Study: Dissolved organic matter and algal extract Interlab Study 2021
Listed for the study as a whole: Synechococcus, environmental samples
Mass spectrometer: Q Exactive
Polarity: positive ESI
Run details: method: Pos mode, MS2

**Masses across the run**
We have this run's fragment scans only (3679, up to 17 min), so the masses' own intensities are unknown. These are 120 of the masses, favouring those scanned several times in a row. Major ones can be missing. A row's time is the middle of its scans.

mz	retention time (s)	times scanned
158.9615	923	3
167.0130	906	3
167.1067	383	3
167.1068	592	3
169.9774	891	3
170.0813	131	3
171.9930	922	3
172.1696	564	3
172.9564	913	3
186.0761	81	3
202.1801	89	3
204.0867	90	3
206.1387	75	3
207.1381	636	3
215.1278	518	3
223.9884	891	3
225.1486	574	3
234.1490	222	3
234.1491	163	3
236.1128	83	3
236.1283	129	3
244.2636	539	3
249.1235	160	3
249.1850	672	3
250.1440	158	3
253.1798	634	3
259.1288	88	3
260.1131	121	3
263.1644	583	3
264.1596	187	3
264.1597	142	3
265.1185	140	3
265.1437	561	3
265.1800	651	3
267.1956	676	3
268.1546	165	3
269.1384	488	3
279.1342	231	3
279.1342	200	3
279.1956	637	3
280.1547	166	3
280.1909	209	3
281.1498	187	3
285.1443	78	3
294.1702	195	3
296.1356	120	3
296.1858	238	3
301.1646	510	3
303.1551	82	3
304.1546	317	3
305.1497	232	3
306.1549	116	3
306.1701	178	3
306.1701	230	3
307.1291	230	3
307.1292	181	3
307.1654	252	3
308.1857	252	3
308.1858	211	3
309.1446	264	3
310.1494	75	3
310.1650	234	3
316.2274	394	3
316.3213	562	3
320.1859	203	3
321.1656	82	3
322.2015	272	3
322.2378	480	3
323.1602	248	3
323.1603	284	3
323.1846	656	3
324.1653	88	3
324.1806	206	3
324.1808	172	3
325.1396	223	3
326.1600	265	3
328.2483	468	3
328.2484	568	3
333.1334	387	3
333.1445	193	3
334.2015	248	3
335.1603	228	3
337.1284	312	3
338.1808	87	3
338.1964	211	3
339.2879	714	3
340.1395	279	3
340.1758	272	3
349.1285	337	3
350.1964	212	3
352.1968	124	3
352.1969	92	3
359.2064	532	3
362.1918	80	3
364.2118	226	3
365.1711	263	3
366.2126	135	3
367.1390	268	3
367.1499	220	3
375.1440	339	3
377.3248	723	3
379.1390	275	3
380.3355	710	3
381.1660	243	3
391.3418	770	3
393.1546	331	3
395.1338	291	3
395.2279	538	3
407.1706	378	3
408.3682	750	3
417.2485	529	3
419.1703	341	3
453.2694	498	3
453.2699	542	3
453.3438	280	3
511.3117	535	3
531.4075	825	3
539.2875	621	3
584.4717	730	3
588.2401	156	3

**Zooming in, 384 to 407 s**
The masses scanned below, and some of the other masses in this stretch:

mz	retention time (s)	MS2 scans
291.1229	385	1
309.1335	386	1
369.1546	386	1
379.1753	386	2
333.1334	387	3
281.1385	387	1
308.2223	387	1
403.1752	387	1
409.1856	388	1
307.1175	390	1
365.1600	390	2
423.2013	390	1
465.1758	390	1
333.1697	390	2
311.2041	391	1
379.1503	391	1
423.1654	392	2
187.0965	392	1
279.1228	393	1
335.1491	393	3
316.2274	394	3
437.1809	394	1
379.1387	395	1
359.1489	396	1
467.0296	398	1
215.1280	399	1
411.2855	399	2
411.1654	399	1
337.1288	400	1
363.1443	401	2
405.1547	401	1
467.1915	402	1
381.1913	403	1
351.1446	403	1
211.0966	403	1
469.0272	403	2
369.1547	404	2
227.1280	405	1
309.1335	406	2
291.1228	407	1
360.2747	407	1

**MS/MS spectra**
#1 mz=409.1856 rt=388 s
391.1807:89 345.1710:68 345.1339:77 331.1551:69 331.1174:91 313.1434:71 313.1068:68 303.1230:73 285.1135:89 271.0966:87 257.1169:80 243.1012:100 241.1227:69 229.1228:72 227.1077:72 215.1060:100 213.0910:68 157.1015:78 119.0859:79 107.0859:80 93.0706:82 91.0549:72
Likely formula C21H28O8 ([M+H]+, ion C21H29O8+). Confidence 0.97.
Annotated peaks: m/z 91.0549 C7H7+; m/z 93.0706 C7H9+; m/z 107.0859 C8H11+; m/z 119.0859 C9H11+; m/z 157.1015 C12H13+; m/z 213.0910 C14H13O2+; m/z 227.1077 C15H15O2+; m/z 229.1228 C15H17O2+; m/z 241.1227 C16H17O2+; m/z 303.1230 C17H19O5+; m/z 313.1068 C18H17O5+; m/z 313.1434 C19H21O4+; m/z 331.1174 C18H19O6+; m/z 331.1551 C19H23O5+; m/z 345.1339 C19H21O6+; m/z 345.1710 C20H25O5+

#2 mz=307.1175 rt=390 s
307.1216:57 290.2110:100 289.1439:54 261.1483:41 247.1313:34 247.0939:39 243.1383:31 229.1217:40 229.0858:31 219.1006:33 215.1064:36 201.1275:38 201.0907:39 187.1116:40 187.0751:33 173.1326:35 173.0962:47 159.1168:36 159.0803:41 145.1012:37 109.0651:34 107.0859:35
Tentative composition C16H19O6+. Confidence 0.72.
Annotated peaks: m/z 107.0859 C8H11+; m/z 109.0651 C7H9O+; m/z 145.1012 C11H13+; m/z 159.0803 C11H11O+; m/z 159.1168 C12H15+; m/z 173.0962 C12H13O+; m/z 173.1326 C13H17+; m/z 187.0751 C12H11O2+; m/z 187.1116 C13H15O+; m/z 201.0907 C13H13O2+; m/z 201.1275 C14H17O+; m/z 229.0858 C14H13O3+; m/z 307.1216 precursor

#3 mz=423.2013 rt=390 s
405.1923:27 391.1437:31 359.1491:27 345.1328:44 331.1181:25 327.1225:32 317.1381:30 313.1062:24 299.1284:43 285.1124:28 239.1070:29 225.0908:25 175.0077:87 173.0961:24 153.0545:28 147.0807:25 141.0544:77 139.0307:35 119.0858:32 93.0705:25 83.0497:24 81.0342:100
Likely formula C22H30O8 ([M+H]+, ion C22H31O8+). Confidence 0.80.
Annotated peaks: m/z 81.0342 C5H5O+; m/z 83.0497 C5H7O+; m/z 93.0705 C7H9+; m/z 119.0858 C9H11+; m/z 141.0544 C7H9O3+; m/z 147.0807 C10H11O+; m/z 153.0545 C8H9O3+; m/z 173.0961 C12H13O+; m/z 225.0908 C15H13O2+; m/z 317.1381 C18H21O5+; m/z 327.1225 C19H19O5+; m/z 359.1491 C20H23O6+; m/z 405.1923 C22H29O7+

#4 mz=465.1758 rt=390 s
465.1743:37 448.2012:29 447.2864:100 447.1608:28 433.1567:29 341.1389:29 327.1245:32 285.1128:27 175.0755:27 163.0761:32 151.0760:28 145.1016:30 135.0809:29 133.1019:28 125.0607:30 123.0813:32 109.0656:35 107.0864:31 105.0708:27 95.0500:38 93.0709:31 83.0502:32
Likely formula C23H28O10 ([M+H]+, ion C23H29O10+). Confidence 0.95.
Annotated peaks: m/z 83.0502 C5H7O+; m/z 93.0709 C7H9+; m/z 95.0500 C6H7O+; m/z 105.0708 C8H9+; m/z 107.0864 C8H11+; m/z 109.0656 C7H9O+; m/z 125.0607 C7H9O2+; m/z 135.0809 C9H11O+; m/z 145.1016 C11H13+; m/z 151.0760 C9H11O2+; m/z 163.0761 C10H11O2+; m/z 175.0755 C11H11O2+; m/z 285.1128 C17H17O4+; m/z 327.1245 C19H19O5+; m/z 341.1389 C20H21O5+; m/z 465.1743 precursor

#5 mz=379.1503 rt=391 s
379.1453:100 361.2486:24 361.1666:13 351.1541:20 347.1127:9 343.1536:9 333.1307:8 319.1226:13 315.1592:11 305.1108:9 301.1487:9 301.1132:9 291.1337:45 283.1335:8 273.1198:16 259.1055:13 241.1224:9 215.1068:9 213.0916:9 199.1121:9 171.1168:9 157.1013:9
Small ions: 171.1168 C13H15+, 157.1013 C12H13+.

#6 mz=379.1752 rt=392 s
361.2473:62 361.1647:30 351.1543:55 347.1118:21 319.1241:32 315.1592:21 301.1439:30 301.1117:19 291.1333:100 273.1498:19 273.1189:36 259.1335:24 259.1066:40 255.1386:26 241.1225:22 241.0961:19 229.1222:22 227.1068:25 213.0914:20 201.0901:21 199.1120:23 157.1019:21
Likely formula C20H26O7 ([M+H]+, ion C20H27O7+).

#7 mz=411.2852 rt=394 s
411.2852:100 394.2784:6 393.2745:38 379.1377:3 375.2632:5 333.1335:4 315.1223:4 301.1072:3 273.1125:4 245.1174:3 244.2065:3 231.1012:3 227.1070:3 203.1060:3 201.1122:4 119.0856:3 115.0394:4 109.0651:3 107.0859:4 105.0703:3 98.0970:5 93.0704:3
Tentative composition C22H39N2O5+. Confidence 0.75.
Annotated peaks: m/z 93.0704 C7H9+; m/z 98.0970 C6H12N+; m/z 105.0703 C8H9+; m/z 107.0859 C8H11+; m/z 109.0651 C7H9O+; m/z 115.0394 C5H7O3+; m/z 119.0856 C9H11+; m/z 201.1122 C10H17O4+; m/z 244.2065 C17H26N+; m/z 393.2745 C22H37N2O4+; m/z 411.2852 precursor

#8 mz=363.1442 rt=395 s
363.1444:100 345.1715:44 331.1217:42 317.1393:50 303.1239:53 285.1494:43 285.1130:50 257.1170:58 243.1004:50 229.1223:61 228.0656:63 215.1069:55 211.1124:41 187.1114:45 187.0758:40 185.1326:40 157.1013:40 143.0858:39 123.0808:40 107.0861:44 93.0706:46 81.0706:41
Likely formula C19H22O7 ([M+H]+, ion C19H23O7+). Confidence 0.93.
Chance of each structure for C19H22O7 [M+H]+: Nagilactone C, CC(C)c1oc(=O)cc2c1C(O)C1OC(=O)C3(C)C(O)C4OC4C2(C)C13 0.11; CC1C(=O)OC2CC34C5OC(=O)C3(OC3OC(=O)C(C)C34C(C)C5C)C21 0.04; something else 0.85
Annotated peaks: m/z 81.0706 C6H9+; m/z 93.0706 C7H9+; m/z 107.0861 C8H11+; m/z 143.0858 C11H11+; m/z 157.1013 C12H13+; m/z 185.1326 C14H17+; m/z 187.0758 C12H11O2+; m/z 187.1114 C13H15O+; m/z 211.1124 C15H15O+; m/z 215.1069 C14H15O2+; m/z 229.1223 C15H17O2+; m/z 257.1170 C16H17O3+; m/z 285.1130 C17H17O4+; m/z 285.1494 C18H21O3+; m/z 303.1239 C17H19O5+; m/z 317.1393 C18H21O5+; m/z 363.1444 precursor

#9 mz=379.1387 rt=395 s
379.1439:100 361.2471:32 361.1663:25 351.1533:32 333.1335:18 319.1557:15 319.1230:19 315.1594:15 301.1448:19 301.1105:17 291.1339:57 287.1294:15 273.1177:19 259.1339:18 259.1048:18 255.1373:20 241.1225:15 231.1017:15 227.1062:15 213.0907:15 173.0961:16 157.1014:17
Neutral losses: CH2O2 to 333.1335. Small ions: 157.1014 C12H13+.

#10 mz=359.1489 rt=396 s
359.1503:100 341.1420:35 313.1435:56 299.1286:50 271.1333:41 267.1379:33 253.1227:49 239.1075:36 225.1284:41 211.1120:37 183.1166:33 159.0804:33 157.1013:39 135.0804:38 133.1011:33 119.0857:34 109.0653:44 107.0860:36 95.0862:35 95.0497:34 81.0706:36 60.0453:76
Likely formula C20H22O6 ([M+H]+, ion C20H23O6+). Confidence 0.75.
Annotated peaks: m/z 81.0706 C6H9+; m/z 95.0497 C6H7O+; m/z 95.0862 C7H11+; m/z 107.0860 C8H11+; m/z 109.0653 C7H9O+; m/z 119.0857 C9H11+; m/z 135.0804 C9H11O+; m/z 157.1013 C12H13+; m/z 159.0804 C11H11O+; m/z 183.1166 C14H15+; m/z 211.1120 C15H15O+; m/z 225.1284 C16H17O+; m/z 239.1075 C16H15O2+; m/z 253.1227 C17H17O2+; m/z 267.1379 C18H19O2+; m/z 271.1333 C17H19O3+; m/z 299.1286 C18H19O4+; m/z 313.1435 C19H21O4+; m/z 359.1503 precursor

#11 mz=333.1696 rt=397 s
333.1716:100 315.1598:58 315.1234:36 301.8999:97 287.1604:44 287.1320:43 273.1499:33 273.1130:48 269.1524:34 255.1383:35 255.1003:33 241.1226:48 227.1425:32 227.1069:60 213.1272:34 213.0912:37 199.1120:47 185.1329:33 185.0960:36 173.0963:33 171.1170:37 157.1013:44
Likely formula C19H24O5 ([M+H]+, ion C19H25O5+). Confidence 0.96.
Annotated peaks: m/z 157.1013 C12H13+; m/z 171.1170 C13H15+; m/z 173.0963 C12H13O+; m/z 185.0960 C13H13O+; m/z 185.1329 C14H17+; m/z 199.1120 C14H15O+; m/z 213.0912 C14H13O2+; m/z 213.1272 C15H17O+; m/z 227.1069 C15H15O2+; m/z 241.1226 C16H17O2+; m/z 255.1383 C17H19O2+; m/z 273.1130 C16H17O4+; m/z 273.1499 C17H21O3+; m/z 315.1598 C19H23O4+; m/z 333.1716 precursor

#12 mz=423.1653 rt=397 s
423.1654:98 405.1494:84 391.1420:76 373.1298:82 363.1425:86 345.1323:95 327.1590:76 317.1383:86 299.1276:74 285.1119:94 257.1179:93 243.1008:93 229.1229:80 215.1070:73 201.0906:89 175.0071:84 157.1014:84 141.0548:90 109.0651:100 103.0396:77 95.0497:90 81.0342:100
Likely formula C21H26O9 ([M+H]+, ion C21H27O9+). Confidence 0.87.
Annotated peaks: m/z 81.0342 C5H5O+; m/z 95.0497 C6H7O+; m/z 103.0396 C4H7O3+; m/z 109.0651 C7H9O+; m/z 141.0548 C7H9O3+; m/z 157.1014 C12H13+; m/z 215.1070 C14H15O2+; m/z 229.1229 C15H17O2+; m/z 257.1179 C16H17O3+; m/z 285.1119 C17H17O4+; m/z 299.1276 C18H19O4+; m/z 317.1383 C18H21O5+; m/z 327.1590 C20H23O4+; m/z 373.1298 C20H21O7+; m/z 423.1654 precursor

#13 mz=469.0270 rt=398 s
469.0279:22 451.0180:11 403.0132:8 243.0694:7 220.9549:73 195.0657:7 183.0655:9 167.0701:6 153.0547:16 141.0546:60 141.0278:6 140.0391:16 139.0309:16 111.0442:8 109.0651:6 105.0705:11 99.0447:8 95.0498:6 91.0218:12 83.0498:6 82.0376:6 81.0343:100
Neutral losses: H2O to 451.0180. Small ions: 111.0442 C6H7O2+, 109.0651 C7H9O+, 105.0705 C8H9+, 99.0447 C5H7O2+, 95.0498 C6H7O+, 83.0498 C5H7O+, 81.0343 C5H5O+.

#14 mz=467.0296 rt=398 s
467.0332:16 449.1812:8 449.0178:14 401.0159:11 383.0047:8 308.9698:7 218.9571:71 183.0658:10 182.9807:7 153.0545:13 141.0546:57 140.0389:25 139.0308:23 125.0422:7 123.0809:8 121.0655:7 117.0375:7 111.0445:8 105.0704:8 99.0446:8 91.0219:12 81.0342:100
Small ions: 121.0655 C8H9O+, 111.0445 C6H7O2+, 105.0704 C8H9+, 99.0446 C5H7O2+, 81.0342 C5H5O+.

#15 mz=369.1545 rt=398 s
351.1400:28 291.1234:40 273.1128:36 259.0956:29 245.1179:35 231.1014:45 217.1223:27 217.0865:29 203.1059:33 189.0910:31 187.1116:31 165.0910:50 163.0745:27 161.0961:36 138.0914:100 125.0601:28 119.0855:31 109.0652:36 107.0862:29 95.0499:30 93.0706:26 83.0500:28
Likely formula C18H24O8 ([M+H]+, ion C18H25O8+). Confidence 0.92.
Annotated peaks: m/z 83.0500 C5H7O+; m/z 93.0706 C7H9+; m/z 95.0499 C6H7O+; m/z 107.0862 C8H11+; m/z 109.0652 C7H9O+; m/z 119.0855 C9H11+; m/z 125.0601 C7H9O2+; m/z 161.0961 C11H13O+; m/z 165.0910 C10H13O2+; m/z 187.1116 C13H15O+; m/z 189.0910 C12H13O2+; m/z 217.0865 C13H13O3+; m/z 217.1223 C14H17O2+; m/z 231.1014 C14H15O3+; m/z 245.1179 C15H17O3+; m/z 273.1128 C16H17O4+; m/z 291.1234 C16H19O5+

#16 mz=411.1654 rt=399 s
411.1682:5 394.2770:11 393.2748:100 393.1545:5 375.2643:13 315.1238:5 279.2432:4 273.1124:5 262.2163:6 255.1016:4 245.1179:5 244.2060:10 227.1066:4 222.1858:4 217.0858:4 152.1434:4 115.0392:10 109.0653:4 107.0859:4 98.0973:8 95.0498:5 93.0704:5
Likely formula C20H26O9 ([M+H]+, ion C20H27O9+).

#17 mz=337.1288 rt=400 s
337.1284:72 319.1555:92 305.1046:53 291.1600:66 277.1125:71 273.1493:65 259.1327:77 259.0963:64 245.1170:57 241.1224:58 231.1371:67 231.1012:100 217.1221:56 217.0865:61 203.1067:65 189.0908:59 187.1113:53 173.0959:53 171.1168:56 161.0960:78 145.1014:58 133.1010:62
Likely formula C17H20O7 ([M+H]+, ion C17H21O7+). Confidence 0.85.
Annotated peaks: m/z 145.1014 C11H13+; m/z 161.0960 C11H13O+; m/z 171.1168 C13H15+; m/z 173.0959 C12H13O+; m/z 189.0908 C12H13O2+; m/z 203.1067 C13H15O2+; m/z 217.0865 C13H13O3+; m/z 217.1221 C14H17O2+; m/z 241.1224 C16H17O2+; m/z 245.1170 C15H17O3+; m/z 259.0963 C15H15O4+; m/z 259.1327 C16H19O3+; m/z 337.1284 precursor

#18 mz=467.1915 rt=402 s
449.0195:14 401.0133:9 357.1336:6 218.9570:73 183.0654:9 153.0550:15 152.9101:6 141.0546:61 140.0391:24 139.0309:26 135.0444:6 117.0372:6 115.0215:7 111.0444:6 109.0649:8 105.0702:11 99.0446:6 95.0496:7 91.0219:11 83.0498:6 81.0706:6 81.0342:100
Ion formula C23H31O10+; adduct and structure open. A better scan would help confirm this. Confidence 0.97.
Annotated peaks: m/z 81.0342 C5H5O+; m/z 81.0706 C6H9+; m/z 83.0498 C5H7O+; m/z 95.0496 C6H7O+; m/z 99.0446 C5H7O2+; m/z 105.0702 C8H9+; m/z 109.0649 C7H9O+; m/z 111.0444 C6H7O2+; m/z 135.0444 C8H7O2+; m/z 141.0546 C7H9O3+; m/z 153.0550 C8H9O3+; m/z 183.0654 C9H11O4+; m/z 357.1336 C20H21O6+

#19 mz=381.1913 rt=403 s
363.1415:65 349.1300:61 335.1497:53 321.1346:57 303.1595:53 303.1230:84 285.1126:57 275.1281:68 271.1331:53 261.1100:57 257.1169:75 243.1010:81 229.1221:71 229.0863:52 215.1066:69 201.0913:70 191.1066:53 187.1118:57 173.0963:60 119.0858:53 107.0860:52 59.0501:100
Likely formula C20H28O7 ([M+H]+, ion C20H29O7+). Confidence 0.85.
Annotated peaks: m/z 59.0501 C3H7O+; m/z 107.0860 C8H11+; m/z 119.0858 C9H11+; m/z 173.0963 C12H13O+; m/z 187.1118 C13H15O+; m/z 191.1066 C12H15O2+; m/z 201.0913 C13H13O2+; m/z 215.1066 C14H15O2+; m/z 229.1221 C15H17O2+; m/z 271.1331 C17H19O3+; m/z 275.1281 C16H19O4+; m/z 285.1126 C17H17O4+; m/z 303.1230 C17H19O5+; m/z 303.1595 C18H23O4+; m/z 321.1346 C17H21O6+; m/z 335.1497 C18H23O6+

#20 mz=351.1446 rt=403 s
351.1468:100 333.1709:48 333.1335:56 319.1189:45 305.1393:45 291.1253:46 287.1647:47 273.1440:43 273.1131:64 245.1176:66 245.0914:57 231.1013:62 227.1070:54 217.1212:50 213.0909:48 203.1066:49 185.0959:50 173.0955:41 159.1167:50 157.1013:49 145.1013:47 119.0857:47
Likely formula C18H22O7 ([M+H]+, ion C18H23O7+). Confidence 0.84.
Annotated peaks: m/z 119.0857 C9H11+; m/z 145.1013 C11H13+; m/z 157.1013 C12H13+; m/z 159.1167 C12H15+; m/z 185.0959 C13H13O+; m/z 203.1066 C13H15O2+; m/z 213.0909 C14H13O2+; m/z 227.1070 C15H15O2+; m/z 231.1013 C14H15O3+; m/z 245.1176 C15H17O3+; m/z 273.1131 C16H17O4+; m/z 305.1393 C17H21O5+; m/z 319.1189 C17H19O6+; m/z 333.1335 C18H21O6+; m/z 351.1468 precursor

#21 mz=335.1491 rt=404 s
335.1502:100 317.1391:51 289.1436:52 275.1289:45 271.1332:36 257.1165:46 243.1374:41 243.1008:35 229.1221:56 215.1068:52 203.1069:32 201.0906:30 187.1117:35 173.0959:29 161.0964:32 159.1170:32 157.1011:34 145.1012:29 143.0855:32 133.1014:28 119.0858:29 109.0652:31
Ion formula C18H23O6+; adduct and structure open. Confidence 1.00.
Annotated peaks: m/z 109.0652 C7H9O+; m/z 119.0858 C9H11+; m/z 143.0855 C11H11+; m/z 145.1012 C11H13+; m/z 157.1011 C12H13+; m/z 159.1170 C12H15+; m/z 161.0964 C11H13O+; m/z 173.0959 C12H13O+; m/z 187.1117 C13H15O+; m/z 203.1069 C13H15O2+; m/z 215.1068 C14H15O2+; m/z 229.1221 C15H17O2+; m/z 271.1332 C17H19O3+; m/z 275.1289 C16H19O4+; m/z 289.1436 C17H21O4+; m/z 317.1391 C18H21O5+; m/z 335.1502 precursor

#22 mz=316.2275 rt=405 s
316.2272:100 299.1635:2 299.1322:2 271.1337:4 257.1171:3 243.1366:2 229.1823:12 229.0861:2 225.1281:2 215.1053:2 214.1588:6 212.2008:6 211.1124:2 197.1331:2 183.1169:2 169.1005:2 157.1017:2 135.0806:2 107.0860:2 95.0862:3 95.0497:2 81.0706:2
Tentative composition C20H30NO2+. Confidence 0.83.
Annotated peaks: m/z 81.0706 C6H9+; m/z 95.0497 C6H7O+; m/z 95.0862 C7H11+; m/z 107.0860 C8H11+; m/z 135.0806 C9H11O+; m/z 157.1017 C12H13+; m/z 183.1169 C14H15+; m/z 197.1331 C15H17+; m/z 212.2008 C13H26NO+; m/z 214.1588 C15H20N+; m/z 229.1823 C16H23N+•; m/z 316.2272 precursor

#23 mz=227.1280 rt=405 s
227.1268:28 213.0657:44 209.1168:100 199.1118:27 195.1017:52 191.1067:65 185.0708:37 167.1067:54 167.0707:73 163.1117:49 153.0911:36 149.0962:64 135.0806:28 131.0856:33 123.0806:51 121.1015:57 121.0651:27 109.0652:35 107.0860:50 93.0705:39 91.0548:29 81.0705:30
Likely formula C12H18O4 ([M+H]+, ion C12H19O4+). Confidence 0.93.
Annotated peaks: m/z 81.0705 C6H9+; m/z 91.0548 C7H7+; m/z 93.0705 C7H9+; m/z 107.0860 C8H11+; m/z 109.0652 C7H9O+; m/z 121.0651 C8H9O+; m/z 131.0856 C10H11+; m/z 135.0806 C9H11O+; m/z 149.0962 C10H13O+; m/z 153.0911 C9H13O2+; m/z 163.1117 C11H15O+; m/z 167.0707 C9H11O3+; m/z 167.1067 C10H15O2+; m/z 191.1067 C12H15O2+; m/z 195.1017 C11H15O3+; m/z 227.1268 precursor

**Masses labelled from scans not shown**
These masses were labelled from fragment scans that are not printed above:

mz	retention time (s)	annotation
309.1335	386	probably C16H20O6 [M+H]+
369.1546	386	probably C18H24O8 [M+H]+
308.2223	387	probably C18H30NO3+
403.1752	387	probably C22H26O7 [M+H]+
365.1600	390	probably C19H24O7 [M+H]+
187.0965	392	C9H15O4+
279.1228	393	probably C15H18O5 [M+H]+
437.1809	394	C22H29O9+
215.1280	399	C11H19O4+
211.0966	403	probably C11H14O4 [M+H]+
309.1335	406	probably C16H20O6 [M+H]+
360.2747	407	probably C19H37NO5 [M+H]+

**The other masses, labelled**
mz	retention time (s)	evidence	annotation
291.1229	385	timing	probably [M+H-H2O]+ of the molecule that gives 309.1335 (C16H20O6)
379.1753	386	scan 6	probably C20H26O7 [M+H]+
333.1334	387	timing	probably [M+H-2H2O]+ of the molecule that gives 369.1546 (C18H24O8)
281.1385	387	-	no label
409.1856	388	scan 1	probably C21H28O8 [M+H]+
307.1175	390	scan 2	tentatively C16H19O6+
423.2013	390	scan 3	probably C22H30O8 [M+H]+
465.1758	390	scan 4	probably C23H28O10 [M+H]+
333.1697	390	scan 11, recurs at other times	probably C19H24O5 [M+H]+ (perhaps background, or a peak's tail)
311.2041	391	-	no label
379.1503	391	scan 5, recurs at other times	no label (perhaps background, or a peak's tail)
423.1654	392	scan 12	probably C21H26O9 [M+H]+
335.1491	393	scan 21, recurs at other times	C18H23O6+ (perhaps background, or a peak's tail)
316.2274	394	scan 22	tentatively C20H30NO2+
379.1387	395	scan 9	no label
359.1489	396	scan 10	probably C20H22O6 [M+H]+
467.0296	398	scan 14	no label
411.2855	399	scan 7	tentatively C22H39N2O5+
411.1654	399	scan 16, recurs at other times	probably C20H26O9 [M+H]+ (perhaps background, or a peak's tail)
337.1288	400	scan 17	probably C17H20O7 [M+H]+
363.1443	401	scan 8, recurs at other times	probably C19H22O7 [M+H]+ (perhaps background, or a peak's tail)
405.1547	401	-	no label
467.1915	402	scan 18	probably C23H31O10+
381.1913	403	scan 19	probably C20H28O7 [M+H]+
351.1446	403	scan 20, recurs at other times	probably C18H22O7 [M+H]+ (perhaps background, or a peak's tail)
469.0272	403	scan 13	no label
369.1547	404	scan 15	probably C18H24O8 [M+H]+
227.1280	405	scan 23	probably C12H18O4 [M+H]+
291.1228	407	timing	probably [M+H-H2O]+ of the molecule that gives 309.1335 (C16H20O6)

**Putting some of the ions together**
- At 386 s, 2 masses probably come from one molecule, C16H20O6: 309.1335 [M+H]+ and 291.1229 [M+H-H2O]+.
- At 386 s, 2 masses probably come from one molecule, C18H24O8: 369.1546 [M+H]+ and 333.1334 [M+H-2H2O]+.
- At 406 s, 2 masses probably come from one molecule, C16H20O6: 309.1335 [M+H]+ and 291.1228 [M+H-H2O]+.